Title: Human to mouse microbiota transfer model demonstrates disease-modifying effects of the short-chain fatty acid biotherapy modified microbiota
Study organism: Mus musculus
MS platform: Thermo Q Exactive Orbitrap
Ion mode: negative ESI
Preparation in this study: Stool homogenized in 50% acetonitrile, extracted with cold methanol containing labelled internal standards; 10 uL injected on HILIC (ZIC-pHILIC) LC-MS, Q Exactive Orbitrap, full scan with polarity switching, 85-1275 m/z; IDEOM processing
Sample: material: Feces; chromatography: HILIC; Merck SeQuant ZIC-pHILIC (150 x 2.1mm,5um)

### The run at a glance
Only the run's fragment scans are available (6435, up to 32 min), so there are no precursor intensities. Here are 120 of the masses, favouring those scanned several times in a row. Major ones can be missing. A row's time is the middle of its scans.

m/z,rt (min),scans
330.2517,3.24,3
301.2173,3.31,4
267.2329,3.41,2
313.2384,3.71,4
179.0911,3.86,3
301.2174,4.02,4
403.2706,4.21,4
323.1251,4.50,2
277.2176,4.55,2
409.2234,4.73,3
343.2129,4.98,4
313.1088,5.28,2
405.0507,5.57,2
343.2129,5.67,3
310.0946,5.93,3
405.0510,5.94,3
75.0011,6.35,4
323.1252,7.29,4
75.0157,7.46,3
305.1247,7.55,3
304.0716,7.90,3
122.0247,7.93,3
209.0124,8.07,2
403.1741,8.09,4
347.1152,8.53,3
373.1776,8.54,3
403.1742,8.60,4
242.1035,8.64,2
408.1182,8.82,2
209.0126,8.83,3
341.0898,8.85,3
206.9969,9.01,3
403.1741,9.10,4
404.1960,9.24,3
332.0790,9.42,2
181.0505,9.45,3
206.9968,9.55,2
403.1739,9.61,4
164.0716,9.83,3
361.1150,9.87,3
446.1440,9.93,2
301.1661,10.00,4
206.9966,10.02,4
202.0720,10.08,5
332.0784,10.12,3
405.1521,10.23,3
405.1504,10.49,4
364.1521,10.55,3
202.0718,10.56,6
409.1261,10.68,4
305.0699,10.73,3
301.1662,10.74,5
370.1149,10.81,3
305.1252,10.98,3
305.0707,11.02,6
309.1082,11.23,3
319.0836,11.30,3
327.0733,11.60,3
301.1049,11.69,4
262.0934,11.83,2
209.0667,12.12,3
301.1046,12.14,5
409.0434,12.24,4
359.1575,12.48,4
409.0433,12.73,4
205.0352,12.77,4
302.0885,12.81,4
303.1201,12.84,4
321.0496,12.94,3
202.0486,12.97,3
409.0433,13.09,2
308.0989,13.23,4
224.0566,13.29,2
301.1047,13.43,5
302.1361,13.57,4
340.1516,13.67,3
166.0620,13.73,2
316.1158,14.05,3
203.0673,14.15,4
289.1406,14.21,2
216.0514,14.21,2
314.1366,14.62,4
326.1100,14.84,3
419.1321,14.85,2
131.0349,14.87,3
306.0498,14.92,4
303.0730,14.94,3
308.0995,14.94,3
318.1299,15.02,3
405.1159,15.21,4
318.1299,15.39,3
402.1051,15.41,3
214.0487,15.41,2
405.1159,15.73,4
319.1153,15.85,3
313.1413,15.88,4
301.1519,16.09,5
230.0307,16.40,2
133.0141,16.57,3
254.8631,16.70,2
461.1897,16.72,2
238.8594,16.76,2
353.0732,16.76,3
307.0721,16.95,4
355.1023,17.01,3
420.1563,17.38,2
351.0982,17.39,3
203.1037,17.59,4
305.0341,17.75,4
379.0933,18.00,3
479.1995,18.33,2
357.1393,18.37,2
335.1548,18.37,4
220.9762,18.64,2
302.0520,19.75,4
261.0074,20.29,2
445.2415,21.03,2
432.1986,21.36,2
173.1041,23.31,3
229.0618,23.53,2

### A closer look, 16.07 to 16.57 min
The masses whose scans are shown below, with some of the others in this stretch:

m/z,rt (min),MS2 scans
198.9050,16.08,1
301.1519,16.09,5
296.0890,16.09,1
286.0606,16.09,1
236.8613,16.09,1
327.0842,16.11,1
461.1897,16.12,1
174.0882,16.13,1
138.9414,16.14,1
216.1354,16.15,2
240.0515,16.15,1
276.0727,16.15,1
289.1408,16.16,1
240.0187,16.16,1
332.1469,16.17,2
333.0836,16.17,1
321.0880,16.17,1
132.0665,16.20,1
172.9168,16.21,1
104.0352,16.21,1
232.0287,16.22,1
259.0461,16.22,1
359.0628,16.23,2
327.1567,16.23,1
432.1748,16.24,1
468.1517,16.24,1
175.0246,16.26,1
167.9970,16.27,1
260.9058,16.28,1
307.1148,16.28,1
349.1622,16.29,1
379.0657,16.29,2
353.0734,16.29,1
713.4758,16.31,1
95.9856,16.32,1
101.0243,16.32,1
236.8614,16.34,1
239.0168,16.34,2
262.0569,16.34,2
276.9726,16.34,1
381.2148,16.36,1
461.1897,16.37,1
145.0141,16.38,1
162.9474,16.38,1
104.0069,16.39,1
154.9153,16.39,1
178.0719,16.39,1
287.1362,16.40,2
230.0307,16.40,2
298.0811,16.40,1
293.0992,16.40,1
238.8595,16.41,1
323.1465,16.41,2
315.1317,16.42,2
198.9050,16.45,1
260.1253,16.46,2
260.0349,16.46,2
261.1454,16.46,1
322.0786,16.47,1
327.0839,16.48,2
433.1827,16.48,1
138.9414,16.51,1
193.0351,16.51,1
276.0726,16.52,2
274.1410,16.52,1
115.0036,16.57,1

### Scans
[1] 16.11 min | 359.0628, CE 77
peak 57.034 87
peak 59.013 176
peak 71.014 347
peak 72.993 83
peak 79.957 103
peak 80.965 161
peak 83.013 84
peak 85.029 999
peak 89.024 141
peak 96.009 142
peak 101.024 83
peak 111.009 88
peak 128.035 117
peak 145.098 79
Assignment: Fragments with one fitting formula: 145.098 C6H13N2O2-, 128.035 C5H6NO3-, 111.009 C5H3O3-, 101.024 C4H5O3-, 96.009 C4H2NO2-, 89.024 C3H5O3-, 85.029 C4H5O2-, 83.013 C4H3O2-, 72.993 C2HO3-, 71.014 C3H3O2-, 59.013 C2H3O2-, 57.034 C3H5O-. Candidate ion formulas, none certain: C15H11N4O7-, score 0.42. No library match.

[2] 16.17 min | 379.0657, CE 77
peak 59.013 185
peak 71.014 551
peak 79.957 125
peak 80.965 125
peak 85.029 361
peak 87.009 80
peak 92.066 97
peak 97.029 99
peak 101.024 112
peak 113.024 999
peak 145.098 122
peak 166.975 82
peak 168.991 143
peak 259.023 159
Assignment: Fragments with one fitting formula: 145.098 C6H13N2O2-, 113.024 C5H5O3-, 101.024 C4H5O3-, 97.029 C5H5O2-, 87.009 C3H3O3-, 85.029 C4H5O2-, 71.014 C3H3O2-, 59.013 C2H3O2-. Often a marker: 113.024 (hexuronic acid or hexose fragment); isomers are possible. Formula: undetermined. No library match.

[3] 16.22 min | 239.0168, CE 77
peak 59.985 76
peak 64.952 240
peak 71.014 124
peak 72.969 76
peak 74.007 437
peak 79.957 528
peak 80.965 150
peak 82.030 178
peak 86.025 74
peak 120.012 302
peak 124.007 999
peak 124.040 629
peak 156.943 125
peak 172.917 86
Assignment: Fragments with one fitting formula: 86.025 C3H4NO2-, 71.014 C3H3O2-. Formula: undetermined. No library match.

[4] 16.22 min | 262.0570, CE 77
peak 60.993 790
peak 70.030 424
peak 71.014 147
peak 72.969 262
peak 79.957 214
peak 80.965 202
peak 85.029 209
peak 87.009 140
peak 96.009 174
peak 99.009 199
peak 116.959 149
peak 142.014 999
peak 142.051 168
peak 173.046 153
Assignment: Tentative composition C9H12NO8-. (p = 0.65).
Assigned peaks: 60.993 CHO3-; 70.030 C3H4NO-; 71.014 C3H3O2-; 85.029 C4H5O2-; 87.009 C3H3O3-; 96.009 C4H2NO2-; 99.009 C4H3O3-; 142.014 C5H4NO4-; 142.051 C6H8NO3-; 173.046 C7H9O5- (loss of C2H3NO3)

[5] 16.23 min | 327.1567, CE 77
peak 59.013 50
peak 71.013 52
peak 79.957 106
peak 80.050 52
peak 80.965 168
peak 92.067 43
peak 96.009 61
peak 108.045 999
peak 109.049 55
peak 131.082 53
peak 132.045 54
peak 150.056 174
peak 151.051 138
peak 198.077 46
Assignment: Fragments with one fitting formula: 131.082 C5H11N2O2-, 108.045 C6H6NO-, 96.009 C4H2NO2-, 80.050 C5H6N-, 71.013 C3H3O2-, 59.013 C2H3O2-. Candidate ion formulas, none certain: C15H23N2O6-, score 0.12. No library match. The spectrum may be mixed.

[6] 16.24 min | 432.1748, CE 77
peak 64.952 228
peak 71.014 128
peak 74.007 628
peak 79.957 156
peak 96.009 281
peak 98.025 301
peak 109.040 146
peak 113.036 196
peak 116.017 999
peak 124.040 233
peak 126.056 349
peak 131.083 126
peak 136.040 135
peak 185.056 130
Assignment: Fragments with one fitting formula: 131.083 C5H11N2O2-, 126.056 C6H8NO2-, 124.040 C6H6NO2-, 113.036 C4H5N2O2-, 109.040 C5H5N2O-, 98.025 C4H4NO2-, 96.009 C4H2NO2-, 71.014 C3H3O2-. Formula: undetermined. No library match.

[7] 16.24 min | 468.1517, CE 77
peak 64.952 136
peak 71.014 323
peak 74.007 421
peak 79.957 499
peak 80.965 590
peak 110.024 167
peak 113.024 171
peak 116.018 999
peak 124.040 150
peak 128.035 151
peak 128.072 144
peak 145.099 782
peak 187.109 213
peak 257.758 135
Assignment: Fragments with one fitting formula: 128.072 C6H10NO2-, 128.035 C5H6NO3-, 124.040 C6H6NO2-, 110.024 C5H4NO2-, 71.014 C3H3O2-. Formula: undetermined. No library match.

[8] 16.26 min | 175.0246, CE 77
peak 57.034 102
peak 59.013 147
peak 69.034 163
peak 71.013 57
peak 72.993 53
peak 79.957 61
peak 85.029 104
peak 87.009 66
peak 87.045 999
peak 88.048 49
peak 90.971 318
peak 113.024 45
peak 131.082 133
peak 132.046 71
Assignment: Likely formula C6H8O6 ([M-H]-, ion C6H7O6-). (p = 0.98).
Assigned peaks: 57.034 C3H5O-; 59.013 C2H3O2-; 69.034 C4H5O-; 71.013 C3H3O2-; 72.993 C2HO3-; 85.029 C4H5O2- (loss of C2H2O4); 87.009 C3H3O3- (loss of C3H4O3); 87.045 C4H7O2- (loss of C2O4); 113.024 C5H5O3- (loss of CH2O3)
Ranked candidates for C6H8O6 [M-H]-: 5-carboxyoxy-5-oxopentanoic acid, O=C(O)CCCC(=O)OC(=O)O: 0.07; Tricarballylic acid, O=C(O)CC(CC(=O)O)C(=O)O: 0.05; not listed: 0.88

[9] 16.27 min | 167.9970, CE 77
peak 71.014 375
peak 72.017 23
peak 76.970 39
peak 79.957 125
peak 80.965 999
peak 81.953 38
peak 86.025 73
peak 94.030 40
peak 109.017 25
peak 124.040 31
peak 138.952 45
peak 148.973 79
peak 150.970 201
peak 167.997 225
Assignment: Neutral formula C3H7NO5S ([M-H]-); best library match cysteic acid, SMILES NC(CS(=O)(=O)O)C(=O)O. A positional isomer or stereoisomer could give the same spectrum.
Assigned peaks: 71.014 C3H3O2- (loss of H3NO3S); 80.965 HO3S- (loss of C3H5NO2); 86.025 C3H4NO2- (loss of H2O3S); 150.970 C3H3O5S- (loss of NH3); 167.997 C3H6NO5S- (precursor)

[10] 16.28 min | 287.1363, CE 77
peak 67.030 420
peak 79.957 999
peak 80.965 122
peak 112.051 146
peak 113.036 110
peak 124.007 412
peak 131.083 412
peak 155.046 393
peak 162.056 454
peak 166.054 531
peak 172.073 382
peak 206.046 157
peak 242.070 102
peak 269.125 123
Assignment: Mass differences fit H2O to 269.125. Fragments with one fitting formula: 172.073 C6H10N3O3-, 155.046 C6H7N2O3-, 131.083 C5H11N2O2-, 113.036 C4H5N2O2-, 112.051 C4H6N3O-, 67.030 C3H3N2-. Formula: undetermined. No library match.

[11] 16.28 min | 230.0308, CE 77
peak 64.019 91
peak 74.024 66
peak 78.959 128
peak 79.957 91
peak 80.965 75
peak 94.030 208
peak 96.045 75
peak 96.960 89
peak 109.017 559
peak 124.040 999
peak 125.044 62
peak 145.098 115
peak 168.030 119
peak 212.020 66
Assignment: Likely formula C8H9NO7 ([M-H]-, ion C8H8NO7-). (p = 0.96). Class: Carboxylic acids and derivatives.
Assigned peaks: 64.019 C4H2N-; 74.024 C2H4NO2-; 94.030 C5H4NO-; 96.045 C5H6NO-; 109.017 C5H3NO2-•; 124.040 C6H6NO2-; 168.030 C7H6NO4- (loss of CH2O3); 212.020 C8H6NO6- (loss of H2O)

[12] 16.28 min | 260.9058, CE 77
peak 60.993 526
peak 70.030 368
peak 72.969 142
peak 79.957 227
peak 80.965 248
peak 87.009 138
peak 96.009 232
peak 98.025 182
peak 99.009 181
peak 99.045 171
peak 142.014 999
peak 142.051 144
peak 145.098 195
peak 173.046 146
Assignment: Formula: undetermined. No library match. The spectrum may be mixed.

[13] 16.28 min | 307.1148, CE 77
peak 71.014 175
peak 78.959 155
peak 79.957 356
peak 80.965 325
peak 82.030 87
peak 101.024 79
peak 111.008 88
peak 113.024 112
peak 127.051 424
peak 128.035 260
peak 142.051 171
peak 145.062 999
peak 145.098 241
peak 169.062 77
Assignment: Mass differences fit C6H10O5 to 145.062, C6H12O6 to 127.051. Fragments with one fitting formula: 169.062 C7H9N2O3-, 145.098 C6H13N2O2-, 145.062 C5H9N2O3-, 142.051 C6H8NO3-, 128.035 C5H6NO3-, 127.051 C5H7N2O2-, 113.024 C5H5O3-, 111.008 C5H3O3-, 101.024 C4H5O3-, 82.030 C4H4NO-, 71.014 C3H3O2-. Candidate ion formulas, none certain: C12H23N2O3S2-, score 0.16. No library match.

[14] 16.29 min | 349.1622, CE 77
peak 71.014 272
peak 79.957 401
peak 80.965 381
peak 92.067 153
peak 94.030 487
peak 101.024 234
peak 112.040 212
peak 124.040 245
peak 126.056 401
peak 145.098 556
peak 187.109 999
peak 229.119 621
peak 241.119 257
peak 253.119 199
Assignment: Mass differences fit C6H10O5 to 187.109. Fragments with one fitting formula: 145.098 C6H13N2O2-, 126.056 C6H8NO2-, 124.040 C6H6NO2-, 112.040 C5H6NO2-, 101.024 C4H5O3-, 94.030 C5H4NO-, 71.014 C3H3O2-. Candidate ion formulas, none certain: C14H25N2O8-, score 0.27. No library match.

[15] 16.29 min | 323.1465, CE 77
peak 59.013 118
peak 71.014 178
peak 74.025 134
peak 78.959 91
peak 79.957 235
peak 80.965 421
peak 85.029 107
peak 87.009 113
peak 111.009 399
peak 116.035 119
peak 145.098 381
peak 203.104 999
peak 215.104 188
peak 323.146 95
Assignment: Fragments with one fitting formula: 145.098 C6H13N2O2-, 116.035 C4H6NO3-, 111.009 C5H3O3-, 87.009 C3H3O3-, 85.029 C4H5O2-, 74.025 C2H4NO2-, 71.014 C3H3O2-, 59.013 C2H3O2-. Formula: undetermined. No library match.

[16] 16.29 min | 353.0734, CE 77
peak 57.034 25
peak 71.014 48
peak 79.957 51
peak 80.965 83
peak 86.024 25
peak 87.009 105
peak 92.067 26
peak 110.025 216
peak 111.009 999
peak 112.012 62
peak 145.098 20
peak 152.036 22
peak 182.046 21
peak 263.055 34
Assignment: Fragments with one fitting formula: 111.009 C5H3O3-, 110.025 C5H4NO2-, 87.009 C3H3O3-. Candidate ion formulas, none certain: C13H13N4O8-, score 0.40; C16H18ClN2O3S-, score 0.30. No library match.

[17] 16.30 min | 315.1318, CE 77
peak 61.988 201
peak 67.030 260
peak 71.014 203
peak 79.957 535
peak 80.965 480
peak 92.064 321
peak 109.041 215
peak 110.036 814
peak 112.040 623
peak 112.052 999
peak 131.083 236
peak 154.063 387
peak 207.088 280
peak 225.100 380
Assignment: Mass differences fit C8H13NO5 to 112.052. Fragments with one fitting formula: 131.083 C5H11N2O2-, 112.052 C4H6N3O-, 112.040 C5H6NO2-, 110.036 C4H4N3O-, 109.041 C5H5N2O-, 71.014 C3H3O2-, 67.030 C3H3N2-. Formula: undetermined. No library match.

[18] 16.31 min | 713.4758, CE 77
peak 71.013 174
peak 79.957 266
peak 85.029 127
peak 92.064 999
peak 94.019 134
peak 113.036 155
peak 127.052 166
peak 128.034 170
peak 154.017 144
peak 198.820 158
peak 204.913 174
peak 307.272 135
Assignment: Fragments with one fitting formula: 127.052 C5H7N2O2-, 113.036 C4H5N2O2-, 85.029 C4H5O2-, 71.013 C3H3O2-. Formula: undetermined. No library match.

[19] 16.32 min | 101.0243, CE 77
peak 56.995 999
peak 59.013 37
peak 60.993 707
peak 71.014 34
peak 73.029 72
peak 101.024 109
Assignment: Tentative composition C4H5O3-. The call may need more than this one scan. Some main peaks are unassigned, so the spectrum may be mixed. The spectrum may be mixed.

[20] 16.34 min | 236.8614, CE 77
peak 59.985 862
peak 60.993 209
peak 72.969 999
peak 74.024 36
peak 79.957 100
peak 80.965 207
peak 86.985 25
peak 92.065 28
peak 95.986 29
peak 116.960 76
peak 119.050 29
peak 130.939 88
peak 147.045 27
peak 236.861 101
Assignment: Reads as inorganic or metal-containing ion. (p = 0.80)

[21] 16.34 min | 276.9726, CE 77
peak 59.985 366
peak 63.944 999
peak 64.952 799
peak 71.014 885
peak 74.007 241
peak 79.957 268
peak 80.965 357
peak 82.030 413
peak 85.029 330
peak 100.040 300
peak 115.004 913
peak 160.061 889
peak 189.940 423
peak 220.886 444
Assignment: Fragments with one fitting formula: 71.014 C3H3O2-. Formula: undetermined. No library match.

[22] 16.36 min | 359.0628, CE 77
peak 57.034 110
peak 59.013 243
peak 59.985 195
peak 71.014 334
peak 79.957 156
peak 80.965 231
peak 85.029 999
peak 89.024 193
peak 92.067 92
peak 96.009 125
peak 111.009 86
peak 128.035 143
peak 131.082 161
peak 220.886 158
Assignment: Fragments with one fitting formula: 131.082 C5H11N2O2-, 128.035 C5H6NO3-, 111.009 C5H3O3-, 96.009 C4H2NO2-, 89.024 C3H5O3-, 85.029 C4H5O2-, 71.014 C3H3O2-, 59.013 C2H3O2-, 57.034 C3H5O-. Often a marker: 89.024 (lactate); isomers are possible. Formula: undetermined. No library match. The spectrum may be mixed.

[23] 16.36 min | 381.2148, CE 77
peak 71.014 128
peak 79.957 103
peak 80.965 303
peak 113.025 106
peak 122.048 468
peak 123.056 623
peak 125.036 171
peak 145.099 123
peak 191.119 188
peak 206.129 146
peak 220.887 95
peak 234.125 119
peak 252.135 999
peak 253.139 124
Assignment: Fragments with one fitting formula: 125.036 C5H5N2O2-, 123.056 C6H7N2O-, 113.025 C5H5O3-, 71.014 C3H3O2-. Candidate ion formulas, none certain: C18H29N4O5-, score 0.09. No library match.

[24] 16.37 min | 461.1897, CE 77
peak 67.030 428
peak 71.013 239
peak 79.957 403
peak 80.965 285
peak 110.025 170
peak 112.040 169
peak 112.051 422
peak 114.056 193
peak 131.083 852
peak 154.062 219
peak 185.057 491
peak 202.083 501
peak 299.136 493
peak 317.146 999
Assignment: Mass differences fit C6H10O5 to 299.136. Fragments with one fitting formula: 131.083 C5H11N2O2-, 114.056 C5H8NO2-, 112.051 C4H6N3O-, 112.040 C5H6NO2-, 110.025 C5H4NO2-, 71.013 C3H3O2-, 67.030 C3H3N2-. Candidate ion formulas, none certain: C19H25N8O6-, score 0.27; C18H29N4O10-, score 0.11. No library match.

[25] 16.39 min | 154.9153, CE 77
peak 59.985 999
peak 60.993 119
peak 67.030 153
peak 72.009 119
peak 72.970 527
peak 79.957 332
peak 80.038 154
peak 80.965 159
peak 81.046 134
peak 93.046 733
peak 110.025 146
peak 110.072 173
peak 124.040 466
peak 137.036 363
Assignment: Formula: undetermined. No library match.

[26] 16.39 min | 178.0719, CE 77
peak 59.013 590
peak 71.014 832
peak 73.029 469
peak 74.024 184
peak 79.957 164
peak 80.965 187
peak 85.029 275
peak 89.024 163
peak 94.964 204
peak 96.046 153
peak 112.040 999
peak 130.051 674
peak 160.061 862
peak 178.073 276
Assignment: Composition C6H12NO5-; not identified further. (p = 1.00).
Assigned peaks: 59.013 C2H3O2-; 71.014 C3H3O2-; 73.029 C3H5O2-; 74.024 C2H4NO2-; 85.029 C4H5O2- (loss of C2H7NO3); 89.024 C3H5O3- (loss of C3H7NO2); 96.046 C5H6NO-; 112.040 C5H6NO2-; 130.051 C5H8NO3- (loss of CH4O2); 160.061 C6H10NO4- (loss of H2O); 178.073 C6H12NO5- (precursor)

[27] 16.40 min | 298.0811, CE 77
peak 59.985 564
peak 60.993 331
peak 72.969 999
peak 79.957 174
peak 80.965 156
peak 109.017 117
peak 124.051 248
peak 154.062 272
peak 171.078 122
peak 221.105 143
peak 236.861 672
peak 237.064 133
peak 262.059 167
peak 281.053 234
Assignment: Fragments with one fitting formula: 171.078 C7H11N2O3-, 154.062 C6H8N3O2-, 124.051 C5H6N3O-. Formula: undetermined. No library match. The spectrum may be mixed.

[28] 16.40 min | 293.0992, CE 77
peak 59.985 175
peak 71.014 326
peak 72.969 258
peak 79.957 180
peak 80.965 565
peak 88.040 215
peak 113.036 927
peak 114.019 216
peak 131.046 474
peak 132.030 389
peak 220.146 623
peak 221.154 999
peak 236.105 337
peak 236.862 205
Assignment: Likely formula C10H18N2O8 ([M-H]-, ion C10H17N2O8-). Some main peaks are unassigned, so the spectrum may be mixed. The spectrum may be mixed.

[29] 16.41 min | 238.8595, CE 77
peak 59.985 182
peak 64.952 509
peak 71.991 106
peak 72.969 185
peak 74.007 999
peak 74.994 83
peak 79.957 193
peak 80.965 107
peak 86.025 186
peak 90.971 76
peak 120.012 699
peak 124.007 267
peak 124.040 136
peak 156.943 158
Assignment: Formula: undetermined. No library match. The spectrum may be mixed.

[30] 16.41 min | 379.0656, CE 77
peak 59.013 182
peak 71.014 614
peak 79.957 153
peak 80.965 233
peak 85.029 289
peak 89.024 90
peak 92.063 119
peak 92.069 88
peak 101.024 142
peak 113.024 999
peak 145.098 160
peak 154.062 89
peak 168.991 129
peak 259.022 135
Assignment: Fragments with one fitting formula: 154.062 C6H8N3O2-, 145.098 C6H13N2O2-, 113.024 C5H5O3-, 101.024 C4H5O3-, 89.024 C3H5O3-, 85.029 C4H5O2-, 71.014 C3H3O2-, 59.013 C2H3O2-. Often a marker: 113.024 (hexuronic acid or hexose fragment); isomers are possible. Formula: undetermined. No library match.

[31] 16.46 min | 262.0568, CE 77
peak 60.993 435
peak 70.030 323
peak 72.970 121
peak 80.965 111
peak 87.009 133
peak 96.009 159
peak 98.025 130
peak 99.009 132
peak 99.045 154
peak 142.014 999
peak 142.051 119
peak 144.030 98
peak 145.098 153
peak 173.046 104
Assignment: Tentative composition C9H12NO8-. (p = 0.65).
Assigned peaks: 60.993 CHO3-; 70.030 C3H4NO-; 87.009 C3H3O3-; 96.009 C4H2NO2-; 98.025 C4H4NO2-; 99.009 C4H3O3-; 99.045 C5H7O2-; 142.014 C5H4NO4-; 142.051 C6H8NO3-; 144.030 C5H6NO4-; 173.046 C7H9O5- (loss of C2H3NO3)

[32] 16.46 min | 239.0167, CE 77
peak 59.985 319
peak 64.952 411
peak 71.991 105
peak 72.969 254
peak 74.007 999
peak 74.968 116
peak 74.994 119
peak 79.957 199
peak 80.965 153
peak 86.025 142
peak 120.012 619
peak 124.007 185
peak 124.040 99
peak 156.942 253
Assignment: Likely Cystine, NC(CSSCC(N)C(=O)O)C(=O)O (C6H12N2O4S2, [M-H]-). (p = 0.79).
Assigned peaks: 64.952 HS2-; 71.991 C2H2NS-; 74.007 C2H4NS-; 80.965 HO3S-; 86.025 C3H4NO2-; 120.012 C3H6NO2S-; 124.007 C2H6NO3S-; 124.040 C6H6NO2-
Ranked candidates for C6H12N2O4S2 [M-H]-: Cystine, NC(CSSCC(N)C(=O)O)C(=O)O: 0.79; NC(CSSCC(N)C(=O)O)OC=O: 0.05; not listed: 0.16

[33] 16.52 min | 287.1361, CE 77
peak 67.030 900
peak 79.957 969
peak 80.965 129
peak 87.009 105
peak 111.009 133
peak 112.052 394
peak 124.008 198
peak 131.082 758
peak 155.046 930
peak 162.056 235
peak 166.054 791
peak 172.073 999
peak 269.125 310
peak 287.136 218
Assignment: Mass differences fit H2O to 269.125. Fragments with one fitting formula: 172.073 C6H10N3O3-, 155.046 C6H7N2O3-, 131.082 C5H11N2O2-, 112.052 C4H6N3O-, 111.009 C5H3O3-, 87.009 C3H3O3-, 67.030 C3H3N2-. Formula: undetermined. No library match.

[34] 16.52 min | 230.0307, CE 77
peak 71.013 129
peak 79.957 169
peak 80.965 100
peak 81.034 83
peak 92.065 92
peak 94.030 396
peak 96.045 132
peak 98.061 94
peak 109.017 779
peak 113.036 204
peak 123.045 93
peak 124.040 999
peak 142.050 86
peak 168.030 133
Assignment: Likely formula C8H9NO7 ([M-H]-, ion C8H8NO7-). (p = 0.97).
Assigned peaks: 71.013 C3H3O2-; 81.034 C5H5O-; 94.030 C5H4NO-; 96.045 C5H6NO-; 98.061 C5H8NO-; 109.017 C5H3NO2-•; 123.045 C7H7O2-; 124.040 C6H6NO2-; 142.050 C6H8NO3- (loss of C2O4); 168.030 C7H6NO4- (loss of CH2O3)

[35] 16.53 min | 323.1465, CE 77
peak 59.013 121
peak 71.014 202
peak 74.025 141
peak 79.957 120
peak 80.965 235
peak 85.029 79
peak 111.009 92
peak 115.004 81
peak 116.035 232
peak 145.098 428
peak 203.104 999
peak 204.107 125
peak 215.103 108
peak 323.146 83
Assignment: Candidate ion formulas, none certain: C12H23N2O8-, score 0.79. Assuming C12H23N2O8-: assigned product ions: 215.103 C9H15N2O4-, 203.104 C8H15N2O4-, 145.098 C6H13N2O2-, 116.035 C4H6NO3-, 115.004 C4H3O4-, 111.009 C5H3O3-, 85.029 C4H5O2-, 74.025 C2H4NO2-, 71.014 C3H3O2-, 59.013 C2H3O2-. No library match.

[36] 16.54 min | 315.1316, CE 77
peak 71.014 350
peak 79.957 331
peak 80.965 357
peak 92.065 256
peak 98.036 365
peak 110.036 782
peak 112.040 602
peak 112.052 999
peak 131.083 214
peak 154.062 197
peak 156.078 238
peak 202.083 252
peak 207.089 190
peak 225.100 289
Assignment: Mass differences fit C8H13NO5 to 112.052. Fragments with one fitting formula: 156.078 C6H10N3O2-, 154.062 C6H8N3O2-, 131.083 C5H11N2O2-, 112.052 C4H6N3O-, 112.040 C5H6NO2-, 110.036 C4H4N3O-, 98.036 C3H4N3O-, 71.014 C3H3O2-. Candidate ion formulas, none certain: C12H19N4O6-, score 0.12. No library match.

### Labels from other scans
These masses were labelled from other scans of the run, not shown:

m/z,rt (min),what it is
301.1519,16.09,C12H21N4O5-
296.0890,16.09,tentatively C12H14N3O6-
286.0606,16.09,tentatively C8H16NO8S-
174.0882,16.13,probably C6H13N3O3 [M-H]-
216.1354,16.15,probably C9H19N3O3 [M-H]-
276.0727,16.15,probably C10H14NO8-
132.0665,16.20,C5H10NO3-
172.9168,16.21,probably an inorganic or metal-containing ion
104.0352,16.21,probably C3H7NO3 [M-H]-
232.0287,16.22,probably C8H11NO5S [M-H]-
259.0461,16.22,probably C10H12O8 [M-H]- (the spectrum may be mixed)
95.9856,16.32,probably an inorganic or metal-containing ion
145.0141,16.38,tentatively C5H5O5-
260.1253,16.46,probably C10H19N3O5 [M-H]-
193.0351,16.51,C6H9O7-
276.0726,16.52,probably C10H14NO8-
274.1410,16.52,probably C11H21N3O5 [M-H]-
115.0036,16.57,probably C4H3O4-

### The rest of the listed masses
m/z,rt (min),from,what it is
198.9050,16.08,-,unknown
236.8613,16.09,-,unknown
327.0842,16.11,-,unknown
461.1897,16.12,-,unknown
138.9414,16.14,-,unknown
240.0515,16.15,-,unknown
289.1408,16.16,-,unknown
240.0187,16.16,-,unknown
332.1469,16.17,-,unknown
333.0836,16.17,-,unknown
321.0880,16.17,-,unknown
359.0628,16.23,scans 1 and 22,unknown
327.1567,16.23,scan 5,unknown
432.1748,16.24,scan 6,unknown
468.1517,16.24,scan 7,unknown
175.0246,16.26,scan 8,probably C6H8O6 [M-H]-
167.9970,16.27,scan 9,"putatively cysteic acid, C3H7NO5S [M-H]-"
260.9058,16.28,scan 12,unknown
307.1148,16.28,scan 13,unknown
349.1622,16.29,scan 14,unknown
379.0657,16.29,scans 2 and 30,unknown
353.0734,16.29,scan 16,unknown
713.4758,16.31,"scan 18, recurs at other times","unknown (perhaps background, or a peak's tail)"
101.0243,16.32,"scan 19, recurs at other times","tentatively C4H5O3- (the spectrum may be mixed) (perhaps background, or a peak's tail)"
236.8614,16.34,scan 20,probably an inorganic or metal-containing ion
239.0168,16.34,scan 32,"likely Cystine, C6H12N2O4S2 [M-H]-"
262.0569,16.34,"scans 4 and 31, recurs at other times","tentatively C9H12NO8- (perhaps background, or a peak's tail)"
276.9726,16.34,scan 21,unknown
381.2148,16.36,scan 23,unknown
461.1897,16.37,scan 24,unknown
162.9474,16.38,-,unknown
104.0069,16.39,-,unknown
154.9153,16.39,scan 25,unknown
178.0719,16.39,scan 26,C6H12NO5-
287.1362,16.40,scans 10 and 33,unknown
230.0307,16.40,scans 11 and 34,probably C8H9NO7 [M-H]-
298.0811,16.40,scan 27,unknown
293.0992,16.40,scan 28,probably C10H18N2O8 [M-H]- (the spectrum may be mixed)
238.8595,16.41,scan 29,unknown
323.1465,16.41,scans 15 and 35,unknown
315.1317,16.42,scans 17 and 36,unknown
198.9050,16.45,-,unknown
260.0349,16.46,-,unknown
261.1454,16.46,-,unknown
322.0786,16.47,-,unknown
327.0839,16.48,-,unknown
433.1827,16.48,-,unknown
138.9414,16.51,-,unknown